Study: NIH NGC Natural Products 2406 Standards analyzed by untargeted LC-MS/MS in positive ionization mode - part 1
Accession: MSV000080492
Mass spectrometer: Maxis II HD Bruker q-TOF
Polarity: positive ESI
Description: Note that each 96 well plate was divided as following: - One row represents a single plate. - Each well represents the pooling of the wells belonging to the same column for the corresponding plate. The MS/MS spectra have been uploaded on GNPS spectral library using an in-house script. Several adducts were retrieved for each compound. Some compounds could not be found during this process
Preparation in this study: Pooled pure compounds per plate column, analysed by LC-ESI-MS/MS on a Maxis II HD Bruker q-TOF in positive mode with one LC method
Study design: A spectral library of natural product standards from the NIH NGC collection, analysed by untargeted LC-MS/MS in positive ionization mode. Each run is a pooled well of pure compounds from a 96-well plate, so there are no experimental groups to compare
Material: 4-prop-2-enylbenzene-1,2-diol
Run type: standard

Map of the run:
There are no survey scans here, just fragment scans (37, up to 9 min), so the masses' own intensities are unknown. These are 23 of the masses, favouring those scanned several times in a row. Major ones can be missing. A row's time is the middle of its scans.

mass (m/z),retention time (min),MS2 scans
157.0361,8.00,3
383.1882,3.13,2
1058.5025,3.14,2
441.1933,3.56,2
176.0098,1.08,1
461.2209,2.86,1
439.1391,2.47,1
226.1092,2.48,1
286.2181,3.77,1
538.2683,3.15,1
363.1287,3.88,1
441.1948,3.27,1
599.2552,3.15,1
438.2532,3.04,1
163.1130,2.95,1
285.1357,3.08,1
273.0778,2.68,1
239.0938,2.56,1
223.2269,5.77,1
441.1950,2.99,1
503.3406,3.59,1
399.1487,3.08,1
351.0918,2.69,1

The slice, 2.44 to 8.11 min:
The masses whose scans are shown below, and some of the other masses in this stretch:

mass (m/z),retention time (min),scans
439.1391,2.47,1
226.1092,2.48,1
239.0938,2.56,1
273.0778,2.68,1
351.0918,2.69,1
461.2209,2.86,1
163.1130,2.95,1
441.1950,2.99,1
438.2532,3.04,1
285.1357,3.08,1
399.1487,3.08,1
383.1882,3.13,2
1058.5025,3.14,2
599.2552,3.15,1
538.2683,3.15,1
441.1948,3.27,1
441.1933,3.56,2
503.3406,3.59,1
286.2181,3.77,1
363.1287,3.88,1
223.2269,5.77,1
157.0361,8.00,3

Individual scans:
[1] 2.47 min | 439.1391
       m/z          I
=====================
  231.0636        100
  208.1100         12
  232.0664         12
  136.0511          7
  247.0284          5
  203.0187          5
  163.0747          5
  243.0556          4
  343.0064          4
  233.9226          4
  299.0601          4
Ion formula probably C22H24NaO8+. Another ion of the same compound would help confirm this.
Peak assignments: m/z 203.0187 C7H7O7+

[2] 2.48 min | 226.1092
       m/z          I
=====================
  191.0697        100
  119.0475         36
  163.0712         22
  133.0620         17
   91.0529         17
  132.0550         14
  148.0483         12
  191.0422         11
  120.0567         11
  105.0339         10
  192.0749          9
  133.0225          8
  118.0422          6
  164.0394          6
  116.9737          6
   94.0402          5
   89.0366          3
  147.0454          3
Ion formula C11H16NO4+; adduct and structure open.
Peak assignments: m/z 91.0529 C7H7+; m/z 105.0339 C7H5O+; m/z 119.0475 C8H7O+; m/z 191.0697 C11H11O3+ (loss of H2O + NH3)

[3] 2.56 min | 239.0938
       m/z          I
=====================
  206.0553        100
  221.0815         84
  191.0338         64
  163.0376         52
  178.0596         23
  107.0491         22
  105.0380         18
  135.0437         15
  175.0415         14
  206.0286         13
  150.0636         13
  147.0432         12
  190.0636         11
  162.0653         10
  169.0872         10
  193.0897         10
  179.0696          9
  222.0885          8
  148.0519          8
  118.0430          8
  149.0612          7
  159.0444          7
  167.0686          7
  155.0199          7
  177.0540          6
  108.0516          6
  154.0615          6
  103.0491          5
C12H15O5+; most likely C12H14O5 as [M+H]+. No structure assigned.
Peak assignments: m/z 107.0491 C7H7O+; m/z 135.0437 C8H7O2+; m/z 147.0432 C9H7O2+ (loss of C3H8O3); m/z 149.0612 C9H9O2+ (loss of C3H6O3); m/z 159.0444 C10H7O2+; m/z 163.0376 C9H7O3+ (loss of C3H8O2); m/z 167.0686 C9H11O3+ (loss of C3H4O2); m/z 169.0872 C9H13O3+ (loss of C3H2O2); m/z 177.0540 C10H9O3+ (loss of C2H6O2); m/z 179.0696 C10H11O3+ (loss of C2H4O2); m/z 191.0338 C10H7O4+; m/z 221.0815 C12H13O4+ (loss of H2O)
Candidates for C12H14O5 [M+H]+, with the chance of each: 3-(2,4,5-trimethoxyphenyl)prop-2-enoic acid, COc1cc(OC)c(OC)cc1C=CC(=O)O (20%); 2, 3, 4-Trimethoxycinnamate, COc1ccc(C=CC(=O)O)c(OC)c1OC (17%); 3,4,5-Trimethoxycinnamic acid, COc1cc(C=CC(=O)O)cc(OC)c1OC (8%); 3-(2,3,5-trimethoxyphenyl)prop-2-enoic acid, COc1cc(C=CC(=O)O)c(OC)c(OC)c1 (6%); 3-(2,3,6-trimethoxyphenyl)prop-2-enoic acid, COc1ccc(OC)c(OC)c1C=CC(=O)O (4%); not listed (45%)

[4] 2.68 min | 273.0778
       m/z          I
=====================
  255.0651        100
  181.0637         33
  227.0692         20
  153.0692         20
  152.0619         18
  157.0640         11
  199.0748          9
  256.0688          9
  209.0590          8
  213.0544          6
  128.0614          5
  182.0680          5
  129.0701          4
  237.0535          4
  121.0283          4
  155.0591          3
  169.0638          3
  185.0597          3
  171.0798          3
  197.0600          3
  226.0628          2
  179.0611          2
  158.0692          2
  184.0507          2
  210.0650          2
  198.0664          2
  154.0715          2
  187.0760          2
C15H13O5+; most likely C15H12O5 as [M+H]+. No structure assigned. Likely class: Benzene and substituted derivatives.
Peak assignments: m/z 129.0701 C10H9+; m/z 153.0692 C12H9+; m/z 157.0640 C11H9O+; m/z 181.0637 C13H9O+ (loss of C2H4O4); m/z 199.0748 C13H11O2+ (loss of C2H2O3); m/z 209.0590 C14H9O2+ (loss of CH2O2 + H2O); m/z 213.0544 C13H9O3+ (loss of C2H4O2); m/z 227.0692 C14H11O3+ (loss of CH2O2); m/z 237.0535 C15H9O3+ (loss of 2 H2O); m/z 255.0651 C15H11O4+ (loss of H2O)
Candidates for C15H12O5 [M+H]+, with the chance of each: Thunberginol c, O=C1OC(c2ccc(O)cc2)Cc2cc(O)cc(O)c21 (15%); not listed (85%)

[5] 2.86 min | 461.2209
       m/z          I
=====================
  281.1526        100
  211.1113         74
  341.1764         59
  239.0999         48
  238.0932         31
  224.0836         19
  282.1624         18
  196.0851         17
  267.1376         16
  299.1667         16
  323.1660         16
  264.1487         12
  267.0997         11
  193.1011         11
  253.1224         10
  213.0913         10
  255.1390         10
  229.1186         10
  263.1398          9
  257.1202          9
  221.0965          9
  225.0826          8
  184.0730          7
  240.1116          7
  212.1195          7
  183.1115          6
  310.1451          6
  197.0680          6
Ion formula C25H33O8+; adduct and structure open.
Peak assignments: m/z 193.1011 C15H13+; m/z 197.0680 C6H13O7+; m/z 211.1113 C15H15O+; m/z 213.0913 C14H13O2+; m/z 221.0965 C16H13O+; m/z 253.1224 C17H17O2+; m/z 255.1390 C17H19O2+; m/z 267.0997 C17H15O3+; m/z 267.1376 C18H19O2+; m/z 281.1526 C19H21O2+; m/z 299.1667 C19H23O3+; m/z 323.1660 C21H23O3+; m/z 341.1764 C21H25O4+

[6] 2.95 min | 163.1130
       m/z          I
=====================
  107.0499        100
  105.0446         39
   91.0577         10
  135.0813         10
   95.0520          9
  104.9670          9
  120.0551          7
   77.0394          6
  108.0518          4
Ion formula C11H15O+; adduct and structure open.
Peak assignments: m/z 77.0394 C6H5+ (loss of C5H10O); m/z 107.0499 C7H7O+ (loss of C4H8); m/z 135.0813 C9H11O+ (loss of C2H4)

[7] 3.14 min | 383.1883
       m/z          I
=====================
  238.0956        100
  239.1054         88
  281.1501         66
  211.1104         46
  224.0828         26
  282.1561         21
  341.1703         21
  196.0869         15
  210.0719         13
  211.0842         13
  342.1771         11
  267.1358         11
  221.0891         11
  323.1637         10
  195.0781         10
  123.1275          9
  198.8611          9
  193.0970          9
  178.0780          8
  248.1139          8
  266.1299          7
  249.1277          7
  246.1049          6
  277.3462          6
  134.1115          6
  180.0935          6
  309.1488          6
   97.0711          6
Ion formula C23H27O5+; adduct and structure open. Some main peaks are unassigned, so the spectrum may be mixed.

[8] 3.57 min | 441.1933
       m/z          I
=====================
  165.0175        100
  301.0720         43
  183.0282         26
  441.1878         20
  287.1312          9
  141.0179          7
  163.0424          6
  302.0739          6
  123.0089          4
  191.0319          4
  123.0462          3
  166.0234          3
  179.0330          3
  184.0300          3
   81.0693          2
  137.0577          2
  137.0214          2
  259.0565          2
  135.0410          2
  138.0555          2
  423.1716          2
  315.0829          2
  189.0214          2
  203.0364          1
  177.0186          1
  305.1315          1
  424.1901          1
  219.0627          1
Ion formula C25H29O7+; adduct and structure open.
Peak assignments: m/z 141.0179 C6H5O4+; m/z 165.0175 C8H5O4+; m/z 183.0282 C8H7O5+; m/z 287.1312 C17H19O4+; m/z 301.0720 C16H13O6+; m/z 441.1878 C25H29O7+ (precursor)

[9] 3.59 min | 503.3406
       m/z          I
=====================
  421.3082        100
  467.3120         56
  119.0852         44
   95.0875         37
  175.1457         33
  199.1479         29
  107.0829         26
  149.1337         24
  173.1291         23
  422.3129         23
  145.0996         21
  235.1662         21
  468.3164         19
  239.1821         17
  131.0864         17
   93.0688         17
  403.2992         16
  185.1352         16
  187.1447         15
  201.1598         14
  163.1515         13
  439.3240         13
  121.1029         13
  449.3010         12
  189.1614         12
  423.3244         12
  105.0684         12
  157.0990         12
Ion formula probably C30H47O6+.
Peak assignments: m/z 93.0688 C7H9+; m/z 105.0684 C8H9+; m/z 119.0852 C9H11+; m/z 121.1029 C9H13+; m/z 131.0864 C10H11+; m/z 145.0996 C11H13+; m/z 149.1337 C11H17+; m/z 199.1479 C15H19+; m/z 239.1821 C18H23+; m/z 403.2992 C29H39O+; m/z 421.3082 C29H41O2+; m/z 423.3244 C29H43O2+ (loss of CH4O4); m/z 439.3240 C29H43O3+ (loss of CH2O2 + H2O); m/z 449.3010 C30H41O3+ (loss of 3 H2O); m/z 467.3120 C30H43O4+ (loss of 2 H2O)

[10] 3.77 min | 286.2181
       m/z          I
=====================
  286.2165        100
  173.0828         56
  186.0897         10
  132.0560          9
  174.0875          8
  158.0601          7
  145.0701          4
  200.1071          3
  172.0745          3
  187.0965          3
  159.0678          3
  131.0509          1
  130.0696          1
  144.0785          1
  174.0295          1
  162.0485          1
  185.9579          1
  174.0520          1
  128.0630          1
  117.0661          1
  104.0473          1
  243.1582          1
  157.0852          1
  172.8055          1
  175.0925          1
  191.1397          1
C19H28NO+; most likely C19H27NO as [M+H]+. No structure assigned. Likely class: Quinolines and derivatives.
Peak assignments: m/z 158.0601 C10H8NO+; m/z 172.0745 C11H10NO+; m/z 186.0897 C12H12NO+; m/z 200.1071 C13H14NO+ (loss of C6H14); m/z 286.2165 C19H28NO+ (precursor)

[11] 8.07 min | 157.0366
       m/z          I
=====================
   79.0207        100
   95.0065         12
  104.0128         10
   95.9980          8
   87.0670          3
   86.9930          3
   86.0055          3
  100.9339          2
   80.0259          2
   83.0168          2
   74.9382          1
Ion formula probably C4H13O2S2+. This scan alone may not settle the call.
Peak assignments: m/z 79.0207 C2H7OS+ (loss of C2H6OS)

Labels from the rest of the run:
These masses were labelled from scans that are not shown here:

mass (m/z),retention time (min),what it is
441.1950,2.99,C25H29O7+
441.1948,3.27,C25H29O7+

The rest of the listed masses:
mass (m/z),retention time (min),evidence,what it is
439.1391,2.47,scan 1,tentatively C22H24NaO8+
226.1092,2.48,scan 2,C11H16NO4+
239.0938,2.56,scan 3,probably C12H14O5 [M+H]+
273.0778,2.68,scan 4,probably C15H12O5 [M+H]+
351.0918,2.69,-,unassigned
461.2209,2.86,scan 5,C25H33O8+
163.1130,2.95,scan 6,C11H15O+
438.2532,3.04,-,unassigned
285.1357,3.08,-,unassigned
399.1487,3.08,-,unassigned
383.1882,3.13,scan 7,probably C23H27O5+ (the spectrum may be mixed)
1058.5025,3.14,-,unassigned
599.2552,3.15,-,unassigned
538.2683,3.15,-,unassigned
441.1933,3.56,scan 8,C25H29O7+
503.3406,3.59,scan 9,tentatively C30H47O6+
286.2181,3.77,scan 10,probably C19H27NO [M+H]+
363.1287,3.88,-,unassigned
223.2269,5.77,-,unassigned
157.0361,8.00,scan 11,tentatively C4H13O2S2+